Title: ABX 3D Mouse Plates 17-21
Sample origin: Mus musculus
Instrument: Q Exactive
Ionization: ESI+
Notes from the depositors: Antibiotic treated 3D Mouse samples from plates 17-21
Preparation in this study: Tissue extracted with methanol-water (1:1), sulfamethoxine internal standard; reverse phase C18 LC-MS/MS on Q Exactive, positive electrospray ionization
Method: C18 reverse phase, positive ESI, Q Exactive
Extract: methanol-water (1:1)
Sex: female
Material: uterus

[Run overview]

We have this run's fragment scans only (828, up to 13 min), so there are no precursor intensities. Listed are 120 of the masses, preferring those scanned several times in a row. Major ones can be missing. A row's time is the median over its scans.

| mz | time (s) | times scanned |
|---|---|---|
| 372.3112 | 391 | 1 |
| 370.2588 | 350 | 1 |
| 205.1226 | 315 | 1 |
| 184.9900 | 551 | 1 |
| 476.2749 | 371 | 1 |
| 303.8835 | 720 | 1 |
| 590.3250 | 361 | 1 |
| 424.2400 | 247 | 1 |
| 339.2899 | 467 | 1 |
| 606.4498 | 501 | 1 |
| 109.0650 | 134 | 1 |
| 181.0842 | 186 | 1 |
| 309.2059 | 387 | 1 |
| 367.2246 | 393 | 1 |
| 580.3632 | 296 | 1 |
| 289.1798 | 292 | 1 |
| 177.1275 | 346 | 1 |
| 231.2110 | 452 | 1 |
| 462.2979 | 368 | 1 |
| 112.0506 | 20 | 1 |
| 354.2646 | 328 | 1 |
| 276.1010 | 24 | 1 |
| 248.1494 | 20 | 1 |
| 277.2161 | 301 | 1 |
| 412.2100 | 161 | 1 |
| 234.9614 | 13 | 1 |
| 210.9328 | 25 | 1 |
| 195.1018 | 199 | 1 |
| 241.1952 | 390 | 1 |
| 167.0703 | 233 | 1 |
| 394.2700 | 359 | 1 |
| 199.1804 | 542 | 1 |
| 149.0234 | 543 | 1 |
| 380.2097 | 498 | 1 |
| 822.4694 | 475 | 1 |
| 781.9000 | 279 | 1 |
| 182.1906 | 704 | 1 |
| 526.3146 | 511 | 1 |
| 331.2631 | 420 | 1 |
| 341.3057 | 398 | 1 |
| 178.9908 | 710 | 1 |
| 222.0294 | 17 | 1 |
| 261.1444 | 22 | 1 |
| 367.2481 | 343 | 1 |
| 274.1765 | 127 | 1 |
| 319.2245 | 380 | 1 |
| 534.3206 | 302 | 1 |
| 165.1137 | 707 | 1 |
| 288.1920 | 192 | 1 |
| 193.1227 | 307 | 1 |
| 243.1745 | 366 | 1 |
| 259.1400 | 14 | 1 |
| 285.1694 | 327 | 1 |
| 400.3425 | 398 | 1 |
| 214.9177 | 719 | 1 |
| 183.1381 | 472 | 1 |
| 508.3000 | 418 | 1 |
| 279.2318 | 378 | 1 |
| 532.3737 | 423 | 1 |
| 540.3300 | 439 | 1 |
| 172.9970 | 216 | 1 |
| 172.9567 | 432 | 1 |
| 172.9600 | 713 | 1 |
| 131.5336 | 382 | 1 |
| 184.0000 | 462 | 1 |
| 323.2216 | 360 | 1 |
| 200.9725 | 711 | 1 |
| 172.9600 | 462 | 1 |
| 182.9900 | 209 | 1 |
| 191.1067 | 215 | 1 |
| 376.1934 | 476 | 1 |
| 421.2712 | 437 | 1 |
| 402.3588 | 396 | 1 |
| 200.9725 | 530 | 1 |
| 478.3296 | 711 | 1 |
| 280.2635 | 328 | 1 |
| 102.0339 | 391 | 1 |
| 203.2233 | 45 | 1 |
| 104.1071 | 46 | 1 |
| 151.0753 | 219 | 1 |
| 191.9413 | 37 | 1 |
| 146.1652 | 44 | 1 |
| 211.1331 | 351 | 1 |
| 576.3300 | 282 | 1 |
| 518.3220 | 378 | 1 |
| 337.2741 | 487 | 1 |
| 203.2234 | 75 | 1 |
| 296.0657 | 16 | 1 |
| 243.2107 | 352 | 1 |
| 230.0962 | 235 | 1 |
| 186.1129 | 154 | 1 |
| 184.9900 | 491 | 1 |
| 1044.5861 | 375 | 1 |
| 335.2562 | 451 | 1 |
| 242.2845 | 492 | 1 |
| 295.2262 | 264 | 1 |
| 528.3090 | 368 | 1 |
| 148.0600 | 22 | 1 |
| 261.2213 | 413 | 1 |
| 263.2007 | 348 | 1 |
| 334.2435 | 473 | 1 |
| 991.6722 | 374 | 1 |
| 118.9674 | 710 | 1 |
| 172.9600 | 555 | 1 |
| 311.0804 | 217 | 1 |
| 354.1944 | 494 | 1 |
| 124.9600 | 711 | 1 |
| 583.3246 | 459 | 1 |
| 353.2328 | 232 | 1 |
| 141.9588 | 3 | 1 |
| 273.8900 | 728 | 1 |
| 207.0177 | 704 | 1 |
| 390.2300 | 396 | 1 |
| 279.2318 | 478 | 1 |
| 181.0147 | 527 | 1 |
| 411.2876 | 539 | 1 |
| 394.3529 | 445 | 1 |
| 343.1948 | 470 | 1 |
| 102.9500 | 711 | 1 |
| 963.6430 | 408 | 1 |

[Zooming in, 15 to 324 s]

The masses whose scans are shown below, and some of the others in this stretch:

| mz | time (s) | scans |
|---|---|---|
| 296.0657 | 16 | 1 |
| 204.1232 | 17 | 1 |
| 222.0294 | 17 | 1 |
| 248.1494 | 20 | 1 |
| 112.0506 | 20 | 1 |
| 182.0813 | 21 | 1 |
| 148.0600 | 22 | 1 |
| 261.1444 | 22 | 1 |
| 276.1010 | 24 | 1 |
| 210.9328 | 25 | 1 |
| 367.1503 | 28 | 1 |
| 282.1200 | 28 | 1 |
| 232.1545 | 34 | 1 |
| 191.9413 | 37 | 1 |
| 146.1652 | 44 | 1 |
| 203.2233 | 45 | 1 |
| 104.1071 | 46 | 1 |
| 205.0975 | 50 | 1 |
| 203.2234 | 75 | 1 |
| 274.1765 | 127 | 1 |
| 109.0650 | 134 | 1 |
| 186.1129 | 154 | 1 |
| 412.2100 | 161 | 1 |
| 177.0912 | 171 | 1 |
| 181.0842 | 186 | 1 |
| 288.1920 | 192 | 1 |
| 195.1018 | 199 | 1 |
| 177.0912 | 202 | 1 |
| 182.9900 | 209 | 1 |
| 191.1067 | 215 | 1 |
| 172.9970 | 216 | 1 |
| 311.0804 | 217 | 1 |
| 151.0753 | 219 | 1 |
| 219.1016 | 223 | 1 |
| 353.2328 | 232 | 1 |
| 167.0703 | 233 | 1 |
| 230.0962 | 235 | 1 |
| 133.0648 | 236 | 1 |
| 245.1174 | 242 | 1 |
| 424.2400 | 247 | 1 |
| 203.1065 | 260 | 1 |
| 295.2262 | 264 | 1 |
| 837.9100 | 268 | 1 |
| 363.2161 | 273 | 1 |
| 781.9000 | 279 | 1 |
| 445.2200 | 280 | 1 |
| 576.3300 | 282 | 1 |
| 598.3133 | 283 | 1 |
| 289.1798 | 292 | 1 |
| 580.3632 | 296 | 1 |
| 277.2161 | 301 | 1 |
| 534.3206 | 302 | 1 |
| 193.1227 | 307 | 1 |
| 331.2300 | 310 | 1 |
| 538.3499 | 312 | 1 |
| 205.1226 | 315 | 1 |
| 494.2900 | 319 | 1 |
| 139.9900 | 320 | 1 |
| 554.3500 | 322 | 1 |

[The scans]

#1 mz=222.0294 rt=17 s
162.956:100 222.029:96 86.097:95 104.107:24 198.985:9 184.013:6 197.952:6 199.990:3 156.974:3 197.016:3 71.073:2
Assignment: Best structure, with high confidence: Phosphocholine, C[N+](C)(C)CCOP(=O)([O-])O (C5H14NO4P, [M+K]+).
Annotated peaks:
- 86.097: C5H12N+
- 104.107: C5H14NO+ choline
- 162.956: C2H5KO4P+ (loss of C3H9N)
- 222.029: precursor
Candidates for C5H14NO4P [M+K]+, with the chance of each:
- Phosphocholine, C[N+](C)(C)CCOP(=O)([O-])O (0.90)
- something else (0.10)

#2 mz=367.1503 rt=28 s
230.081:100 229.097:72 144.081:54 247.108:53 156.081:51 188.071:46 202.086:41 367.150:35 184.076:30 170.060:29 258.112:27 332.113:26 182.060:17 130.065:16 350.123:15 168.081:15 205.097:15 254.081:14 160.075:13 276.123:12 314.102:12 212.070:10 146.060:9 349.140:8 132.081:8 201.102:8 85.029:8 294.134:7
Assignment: Formula C17H22N2O7 ([M+H]+), rings plus double bonds: 8. No structure assigned.
Annotated peaks:
- 85.029: C4H5O2+
- 130.065: C9H8N+
- 132.081: C9H10N+
- 144.081: C10H10N+
- 146.060: C9H8NO+
- 156.081: C11H10N+
- 160.075: C10H10NO+
- 168.081: C12H10N+
- 170.060: C11H8NO+
- 182.060: C12H8NO+
- 184.076: C12H10NO+
- 188.071: C11H10NO2+
- 201.102: C12H13N2O+
- 202.086: C12H12NO2+
- 205.097: C11H13N2O2+
- 229.097: C13H13N2O2+
- 230.081: C13H12NO3+
- 247.108: C13H15N2O3+
- 254.081: C15H12NO3+
- 258.112: C15H16NO3+
- 276.123: C15H18NO4+ (loss of C2H5NO3)
- 294.134: C15H20NO5+ (loss of C2H3NO2)
- 314.102: C17H16NO5+ (loss of 2 H2O + NH3)
- 332.113: C17H18NO6+ (loss of H2O + NH3)
- 349.140: C17H21N2O6+ (loss of H2O)
- 350.123: C17H20NO7+ (loss of NH3)
- 367.150: precursor

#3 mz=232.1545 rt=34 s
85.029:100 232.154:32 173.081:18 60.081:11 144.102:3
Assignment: Composition C11H22NO4+; not identified further.
Annotated peaks:
- 60.081: C3H10N+
- 85.029: C4H5O2+
- 173.081: C8H13O4+ (loss of C3H9N)
- 232.154: precursor

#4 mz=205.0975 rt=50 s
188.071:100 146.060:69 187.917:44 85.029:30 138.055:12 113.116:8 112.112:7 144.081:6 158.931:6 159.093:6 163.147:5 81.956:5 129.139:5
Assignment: C11H13N2O2+; most likely C11H12N2O2 as [M+H]+. No structure assigned.
Annotated peaks:
- 85.029: C4H5O2+
- 138.055: C7H8NO2+ (loss of C4H5N)
- 144.081: C10H10N+ (loss of CH3NO2)
- 146.060: C9H8NO+ (loss of C2H5NO)
- 159.093: C10H11N2+ (loss of CH2O2)
- 188.071: C11H10NO2+ (loss of NH3)
Candidates for C11H12N2O2 [M+H]+, with the chance of each:
- 2-(1H-indol-3-ylmethylamino)acetic acid, O=C(O)CNCc1c[nH]c2ccccc12 (0.31)
- Tryptophan, NC(Cc1c[nH]c2ccccc12)C(=O)O (0.12)
- something else (0.57)

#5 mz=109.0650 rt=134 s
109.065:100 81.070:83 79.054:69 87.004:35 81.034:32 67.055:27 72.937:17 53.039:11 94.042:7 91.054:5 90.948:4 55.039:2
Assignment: C7H9O+; most likely C7H8O as [M+H]+. No structure assigned.
Annotated peaks:
- 53.039: C4H5+ (loss of C3H4O)
- 67.055: C5H7+ (loss of C2H2O)
- 79.054: C6H7+ (loss of CH2O)
- 81.034: C5H5O+ (loss of C2H4)
- 81.070: C6H9+ (loss of CO)
- 91.054: C7H7+ (loss of H2O)
- 109.065: precursor
Candidates for C7H8O [M+H]+, with the chance of each:
- 2-Allylfuran, C=CCc1ccco1 (0.06)
- 3-prop-2-enylfuran, C=CCc1ccoc1 (0.04)
- something else (0.90)

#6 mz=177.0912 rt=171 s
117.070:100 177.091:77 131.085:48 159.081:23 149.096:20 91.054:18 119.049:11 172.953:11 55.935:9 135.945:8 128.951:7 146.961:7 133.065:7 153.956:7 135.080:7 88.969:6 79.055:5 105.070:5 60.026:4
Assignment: Composition C11H13O2+; not identified further.
Annotated peaks:
- 79.055: C6H7+ (loss of C5H6O2)
- 91.054: C7H7+ (loss of C4H6O2)
- 105.070: C8H9+ (loss of C3H4O2)
- 117.070: C9H9+ (loss of C2H4O2)
- 119.049: C8H7O+ (loss of C3H6O)
- 131.085: C10H11+ (loss of CH2O2)
- 133.065: C9H9O+ (loss of C2H4O)
- 135.080: C9H11O+ (loss of C2H2O)
- 149.096: C10H13O+ (loss of CO)
- 159.081: C11H11O+ (loss of H2O)
- 177.091: precursor

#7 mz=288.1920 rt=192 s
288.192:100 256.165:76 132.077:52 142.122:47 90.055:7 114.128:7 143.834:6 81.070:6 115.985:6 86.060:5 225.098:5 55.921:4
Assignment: Neutral losses: CH4O to 256.165. Formula candidates: C13H26N3O4+, score 0.76. If right, neutral C13H25N3O4, [M+H]+. Under C13H26N3O4+: fragment formulas: 256.165 C12H22N3O3+, 142.122 C8H16NO+, 132.077 C4H10N3O2+, 114.128 C7H16N+, 90.055 C3H8NO2+, 86.060 C4H8NO+, 81.070 C6H9+. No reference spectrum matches.

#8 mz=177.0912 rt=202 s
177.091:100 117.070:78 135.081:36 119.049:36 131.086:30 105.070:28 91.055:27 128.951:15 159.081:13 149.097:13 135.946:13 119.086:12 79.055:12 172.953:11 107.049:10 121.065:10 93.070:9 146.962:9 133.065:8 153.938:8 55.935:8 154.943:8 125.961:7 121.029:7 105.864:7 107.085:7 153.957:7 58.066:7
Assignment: Composition C11H13O2+; not identified further.
Annotated peaks:
- 79.055: C6H7+ (loss of C5H6O2)
- 91.055: C7H7+ (loss of C4H6O2)
- 93.070: C7H9+ (loss of C4H4O2)
- 105.070: C8H9+ (loss of C3H4O2)
- 107.049: C7H7O+ (loss of C4H6O)
- 107.085: C8H11+ (loss of C3H2O2)
- 117.070: C9H9+ (loss of C2H4O2)
- 119.049: C8H7O+ (loss of C3H6O)
- 119.086: C9H11+ (loss of C2H2O2)
- 121.029: C7H5O2+ (loss of C4H8)
- 121.065: C8H9O+ (loss of C3H4O)
- 131.086: C10H11+ (loss of CH2O2)
- 133.065: C9H9O+ (loss of C2H4O)
- 135.081: C9H11O+ (loss of C2H2O)
- 149.097: C10H13O+ (loss of CO)
- 159.081: C11H11O+ (loss of H2O)
- 177.091: precursor

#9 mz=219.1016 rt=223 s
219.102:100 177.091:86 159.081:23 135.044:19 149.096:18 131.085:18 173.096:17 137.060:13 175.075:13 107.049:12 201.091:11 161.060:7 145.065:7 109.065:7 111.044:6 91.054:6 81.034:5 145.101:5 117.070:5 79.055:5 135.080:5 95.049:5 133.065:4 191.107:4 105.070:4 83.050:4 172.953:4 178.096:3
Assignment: Composition C13H15O3+; not identified further.
Annotated peaks:
- 79.055: C6H7+
- 81.034: C5H5O+
- 83.050: C5H7O+
- 91.054: C7H7+
- 95.049: C6H7O+
- 105.070: C8H9+
- 107.049: C7H7O+
- 109.065: C7H9O+
- 111.044: C6H7O2+
- 117.070: C9H9+
- 131.085: C10H11+ (loss of C3H4O3)
- 133.065: C9H9O+ (loss of C4H6O2)
- 135.044: C8H7O2+ (loss of C5H8O)
- 135.080: C9H11O+ (loss of C4H4O2)
- 137.060: C8H9O2+ (loss of C5H6O)
- 145.065: C10H9O+ (loss of C3H6O2)
- 145.101: C11H13+ (loss of C2H2O3)
- 149.096: C10H13O+ (loss of C3H2O2)
- 159.081: C11H11O+ (loss of C2H4O2)
- 161.060: C10H9O2+ (loss of C3H6O)
- 173.096: C12H13O+ (loss of CH2O2)
- 175.075: C11H11O2+ (loss of C2H4O)
- 177.091: C11H13O2+ (loss of C2H2O)
- 191.107: C12H15O2+ (loss of CO)
- 201.091: C13H13O2+ (loss of H2O)
- 219.102: precursor

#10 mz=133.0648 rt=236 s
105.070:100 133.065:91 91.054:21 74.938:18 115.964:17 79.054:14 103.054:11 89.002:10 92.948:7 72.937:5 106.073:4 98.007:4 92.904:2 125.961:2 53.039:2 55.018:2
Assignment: Composition C9H9O+; not identified further. Likely class: Benzene and substituted derivatives.
Annotated peaks:
- 79.054: C6H7+ (loss of C3H2O)
- 91.054: C7H7+ (loss of C2H2O)
- 103.054: C8H7+ (loss of CH2O)
- 105.070: C8H9+ (loss of CO)
- 133.065: precursor

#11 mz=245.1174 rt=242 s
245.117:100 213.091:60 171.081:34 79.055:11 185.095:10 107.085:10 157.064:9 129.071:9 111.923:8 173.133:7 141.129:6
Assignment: Composition C15H17O3+; not identified further.
Annotated peaks:
- 79.055: C6H7+
- 107.085: C8H11+
- 129.071: C10H9+
- 157.064: C11H9O+ (loss of C4H8O2)
- 171.081: C12H11O+ (loss of C3H6O2)
- 173.133: C13H17+ (loss of C2O3)
- 213.091: C14H13O2+ (loss of CH4O)
- 245.117: precursor

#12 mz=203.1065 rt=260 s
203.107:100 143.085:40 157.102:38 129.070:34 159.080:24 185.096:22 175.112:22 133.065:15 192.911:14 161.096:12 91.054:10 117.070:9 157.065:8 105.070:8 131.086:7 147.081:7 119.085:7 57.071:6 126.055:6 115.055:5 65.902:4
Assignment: Composition C13H15O2+; not identified further.
Annotated peaks:
- 57.071: C4H9+
- 91.054: C7H7+
- 105.070: C8H9+ (loss of C5H6O2)
- 115.055: C9H7+ (loss of C4H8O2)
- 117.070: C9H9+ (loss of C4H6O2)
- 119.085: C9H11+ (loss of C4H4O2)
- 129.070: C10H9+ (loss of C3H6O2)
- 131.086: C10H11+ (loss of C3H4O2)
- 133.065: C9H9O+ (loss of C4H6O)
- 143.085: C11H11+ (loss of C2H4O2)
- 147.081: C10H11O+ (loss of C3H4O)
- 157.065: C11H9O+ (loss of C2H6O)
- 157.102: C12H13+ (loss of CH2O2)
- 159.080: C11H11O+ (loss of C2H4O)
- 161.096: C11H13O+ (loss of C2H2O)
- 175.112: C12H15O+ (loss of CO)
- 185.096: C13H13O+ (loss of H2O)
- 203.107: precursor

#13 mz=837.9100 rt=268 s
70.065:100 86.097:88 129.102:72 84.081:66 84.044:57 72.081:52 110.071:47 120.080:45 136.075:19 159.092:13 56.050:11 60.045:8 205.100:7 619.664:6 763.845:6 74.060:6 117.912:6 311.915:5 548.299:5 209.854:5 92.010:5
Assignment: Low-mass fragments fit 159.092 C10H11N2+, 136.075 C8H10NO+, 129.102 C6H13N2O+, 120.080 C8H10N+, 110.071 C5H8N3+, 86.097 C5H12N+, 84.081 C5H10N+, 84.044 C4H6NO+, 74.060 C3H8NO+, 72.081 C4H10N+, 70.065 C4H8N+, 60.045 C2H6NO+, 56.050 C3H6N+. Formula: undetermined. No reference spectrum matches.

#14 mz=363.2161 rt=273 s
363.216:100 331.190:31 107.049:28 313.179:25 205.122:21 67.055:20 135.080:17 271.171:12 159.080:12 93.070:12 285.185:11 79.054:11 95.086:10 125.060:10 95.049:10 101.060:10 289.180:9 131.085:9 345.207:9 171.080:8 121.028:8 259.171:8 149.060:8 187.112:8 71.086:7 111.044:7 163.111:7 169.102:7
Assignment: Tentative composition C21H31O5+.
Annotated peaks:
- 67.055: C5H7+
- 71.086: C5H11+
- 79.054: C6H7+
- 93.070: C7H9+
- 95.049: C6H7O+
- 95.086: C7H11+
- 101.060: C5H9O2+
- 107.049: C7H7O+
- 111.044: C6H7O2+
- 121.028: C7H5O2+
- 125.060: C7H9O2+
- 131.085: C10H11+
- 135.080: C9H11O+
- 149.060: C9H9O2+
- 159.080: C11H11O+
- 163.111: C11H15O+
- 169.102: C13H13+
- 171.080: C12H11O+
- 187.112: C13H15O+
- 205.122: C13H17O2+
- 285.185: C19H25O2+ (loss of C2H6O3)
- 289.180: C18H25O3+ (loss of C3H6O2)
- 313.179: C20H25O3+
- 331.190: C20H27O4+ (loss of CH4O)
- 345.207: C21H29O4+ (loss of H2O)
- 363.216: precursor

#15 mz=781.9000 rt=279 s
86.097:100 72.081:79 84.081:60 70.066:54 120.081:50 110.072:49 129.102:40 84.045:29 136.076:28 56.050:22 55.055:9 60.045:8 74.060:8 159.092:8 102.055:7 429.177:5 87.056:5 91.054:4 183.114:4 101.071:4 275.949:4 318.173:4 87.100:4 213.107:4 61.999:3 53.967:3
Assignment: Low-mass fragments fit 159.092 C10H11N2+, 136.076 C8H10NO+, 129.102 C6H13N2O+, 120.081 C8H10N+, 110.072 C5H8N3+, 102.055 C4H8NO2+, 86.097 C5H12N+, 84.081 C5H10N+, 84.045 C4H6NO+, 74.060 C3H8NO+, 72.081 C4H10N+, 70.066 C4H8N+, 60.045 C2H6NO+, 56.050 C3H6N+, 55.055 C4H7+. Formula: undetermined. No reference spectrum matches.

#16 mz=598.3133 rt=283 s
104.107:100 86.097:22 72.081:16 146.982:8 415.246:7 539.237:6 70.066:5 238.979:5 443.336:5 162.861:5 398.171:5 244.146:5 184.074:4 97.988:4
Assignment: Tentative composition C28H50NNaO9P+. Likely class: Glycerophospholipids.
Annotated peaks:
- 70.066: C4H8N+
- 72.081: C4H10N+
- 86.097: C5H12N+
- 104.107: C5H14NO+
- 146.982: C2H5NaO4P+
- 398.171: C17H30NNaO6P+
- 539.237: C25H41NaO9P+ (loss of C3H9N)

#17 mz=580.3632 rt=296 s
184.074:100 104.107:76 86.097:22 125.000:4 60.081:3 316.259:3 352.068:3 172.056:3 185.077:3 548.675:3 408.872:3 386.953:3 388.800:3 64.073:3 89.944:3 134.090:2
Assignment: C28H55NO9P+; most likely C28H54NO9P as [M+H]+. No structure assigned. Likely class: Glycerophospholipids.
Annotated peaks:
- 86.097: C5H12N+
- 104.107: C5H14NO+
- 125.000: C2H6O4P+
- 184.074: C5H15NO4P+

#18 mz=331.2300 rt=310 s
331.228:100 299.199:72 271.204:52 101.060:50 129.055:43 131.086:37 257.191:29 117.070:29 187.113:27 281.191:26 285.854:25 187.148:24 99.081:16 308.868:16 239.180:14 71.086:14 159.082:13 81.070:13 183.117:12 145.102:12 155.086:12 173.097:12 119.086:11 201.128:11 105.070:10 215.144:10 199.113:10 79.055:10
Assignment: Low-mass fragments fit 131.086 C10H11+, 129.055 C6H9O3+, 117.070 C9H9+, 105.070 C8H9+, 101.060 C5H9O2+, 99.081 C6H11O+, 81.070 C6H9+, 79.055 C6H7+, 71.086 C5H11+. Formula: undetermined. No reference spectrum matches.

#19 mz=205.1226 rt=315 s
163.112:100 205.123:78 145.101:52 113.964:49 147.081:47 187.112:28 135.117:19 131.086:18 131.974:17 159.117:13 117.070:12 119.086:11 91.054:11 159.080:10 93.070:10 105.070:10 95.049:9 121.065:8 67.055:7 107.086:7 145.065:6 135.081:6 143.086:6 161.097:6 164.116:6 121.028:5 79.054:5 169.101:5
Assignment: Composition C13H17O2+; not identified further.
Annotated peaks:
- 67.055: C5H7+
- 79.054: C6H7+
- 91.054: C7H7+
- 93.070: C7H9+
- 95.049: C6H7O+
- 105.070: C8H9+
- 107.086: C8H11+ (loss of C5H6O2)
- 117.070: C9H9+ (loss of C4H8O2)
- 119.086: C9H11+ (loss of C4H6O2)
- 121.028: C7H5O2+ (loss of C6H12)
- 121.065: C8H9O+ (loss of C5H8O)
- 131.086: C10H11+ (loss of C3H6O2)
- 135.081: C9H11O+ (loss of C4H6O)
- 135.117: C10H15+ (loss of C3H2O2)
- 143.086: C11H11+ (loss of C2H6O2)
- 145.065: C10H9O+ (loss of C3H8O)
- 145.101: C11H13+ (loss of C2H4O2)
- 147.081: C10H11O+ (loss of C3H6O)
- 159.080: C11H11O+ (loss of C2H6O)
- 159.117: C12H15+ (loss of CH2O2)
- 161.097: C11H13O+ (loss of C2H4O)
- 163.112: C11H15O+ (loss of C2H2O)
- 169.101: C13H13+ (loss of 2 H2O)
- 187.112: C13H15O+ (loss of H2O)
- 205.123: precursor

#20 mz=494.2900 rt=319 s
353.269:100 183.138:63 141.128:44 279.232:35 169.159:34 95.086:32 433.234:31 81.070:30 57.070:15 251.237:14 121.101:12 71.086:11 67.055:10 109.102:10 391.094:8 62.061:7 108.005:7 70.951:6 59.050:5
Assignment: Composition C23H45NO8P+; not identified further. Likely class: Glycerophospholipids.
Annotated peaks:
- 57.070: C4H9+
- 59.050: C3H7O+
- 62.061: C2H8NO+
- 67.055: C5H7+
- 71.086: C5H11+
- 81.070: C6H9+
- 95.086: C7H11+
- 109.102: C8H13+
- 121.101: C9H13+
- 141.128: C9H17O+
- 169.159: C11H21O+
- 183.138: C11H19O2+
- 251.237: C17H31O+
- 279.232: C18H31O2+
- 353.269: C21H37O4+
- 433.234: C21H38O7P+ (loss of C2H7NO)

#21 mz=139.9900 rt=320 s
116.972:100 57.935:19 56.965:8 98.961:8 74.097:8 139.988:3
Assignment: Reads as inorganic or metal-containing ion.

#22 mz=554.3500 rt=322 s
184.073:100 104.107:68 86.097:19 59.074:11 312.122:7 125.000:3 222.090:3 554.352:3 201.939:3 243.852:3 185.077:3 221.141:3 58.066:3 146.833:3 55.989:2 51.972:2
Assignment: Low-mass fragments fit 104.107 C5H14NO+, 86.097 C5H12N+. Formula: undetermined. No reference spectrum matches.

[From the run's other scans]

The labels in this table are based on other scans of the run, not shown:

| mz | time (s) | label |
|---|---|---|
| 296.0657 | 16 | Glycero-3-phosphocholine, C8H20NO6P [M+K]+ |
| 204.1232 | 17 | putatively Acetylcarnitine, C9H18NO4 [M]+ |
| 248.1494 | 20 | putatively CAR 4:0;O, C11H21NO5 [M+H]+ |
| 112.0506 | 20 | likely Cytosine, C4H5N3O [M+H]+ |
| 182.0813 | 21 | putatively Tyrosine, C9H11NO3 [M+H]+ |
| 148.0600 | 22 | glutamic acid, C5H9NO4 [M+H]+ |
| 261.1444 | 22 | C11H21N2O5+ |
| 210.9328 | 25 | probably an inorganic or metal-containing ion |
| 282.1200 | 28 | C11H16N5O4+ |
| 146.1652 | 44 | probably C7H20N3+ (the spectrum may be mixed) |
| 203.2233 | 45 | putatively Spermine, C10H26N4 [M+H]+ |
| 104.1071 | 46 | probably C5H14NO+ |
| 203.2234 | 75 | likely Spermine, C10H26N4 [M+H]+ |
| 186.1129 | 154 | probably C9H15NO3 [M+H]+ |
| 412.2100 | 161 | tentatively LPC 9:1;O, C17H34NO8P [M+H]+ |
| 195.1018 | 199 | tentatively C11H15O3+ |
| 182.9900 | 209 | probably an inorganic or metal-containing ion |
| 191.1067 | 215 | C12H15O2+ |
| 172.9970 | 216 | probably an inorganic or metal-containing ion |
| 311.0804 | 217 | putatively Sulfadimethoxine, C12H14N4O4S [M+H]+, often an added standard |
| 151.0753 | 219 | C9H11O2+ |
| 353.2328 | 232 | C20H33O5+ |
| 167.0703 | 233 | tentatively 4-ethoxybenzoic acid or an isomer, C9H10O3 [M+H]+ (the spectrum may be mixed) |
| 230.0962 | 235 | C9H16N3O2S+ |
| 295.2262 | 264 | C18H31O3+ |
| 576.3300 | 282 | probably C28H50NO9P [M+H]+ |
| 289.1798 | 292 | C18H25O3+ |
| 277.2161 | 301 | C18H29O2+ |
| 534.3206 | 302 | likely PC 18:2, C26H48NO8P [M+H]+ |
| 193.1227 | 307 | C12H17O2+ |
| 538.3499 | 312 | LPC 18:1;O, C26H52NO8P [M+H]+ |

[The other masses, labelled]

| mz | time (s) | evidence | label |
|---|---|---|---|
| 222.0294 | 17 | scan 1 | Phosphocholine, C5H14NO4P [M+K]+ |
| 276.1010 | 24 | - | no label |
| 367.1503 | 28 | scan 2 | probably C17H22N2O7 [M+H]+ |
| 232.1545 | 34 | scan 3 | C11H22NO4+ |
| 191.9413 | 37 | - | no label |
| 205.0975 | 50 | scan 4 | probably C11H12N2O2 [M+H]+ |
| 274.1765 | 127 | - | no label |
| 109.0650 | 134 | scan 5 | probably C7H8O [M+H]+ |
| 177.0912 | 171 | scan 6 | C11H13O2+ |
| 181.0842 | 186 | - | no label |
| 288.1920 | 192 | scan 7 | no label |
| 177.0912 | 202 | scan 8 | C11H13O2+ |
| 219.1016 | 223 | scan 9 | C13H15O3+ |
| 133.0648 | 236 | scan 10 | C9H9O+ |
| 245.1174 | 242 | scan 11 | C15H17O3+ |
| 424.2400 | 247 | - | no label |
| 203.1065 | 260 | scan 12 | C13H15O2+ |
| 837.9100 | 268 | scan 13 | no label |
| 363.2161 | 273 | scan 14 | tentatively C21H31O5+ |
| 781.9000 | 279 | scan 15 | no label |
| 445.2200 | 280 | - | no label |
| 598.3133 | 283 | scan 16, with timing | probably [M+Na]+ of the molecule that gives 576.3300 (C28H50NO9P) |
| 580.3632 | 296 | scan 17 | probably C28H54NO9P [M+H]+ |
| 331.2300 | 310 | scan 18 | no label |
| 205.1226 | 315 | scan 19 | C13H17O2+ |
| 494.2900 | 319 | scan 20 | C23H45NO8P+ |
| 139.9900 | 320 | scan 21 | probably an inorganic or metal-containing ion |
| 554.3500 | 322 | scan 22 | no label |

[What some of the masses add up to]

- At 282 s, 2 masses probably come from one molecule, C28H50NO9P: 576.3300 [M+H]+ and 598.3133 [M+Na]+.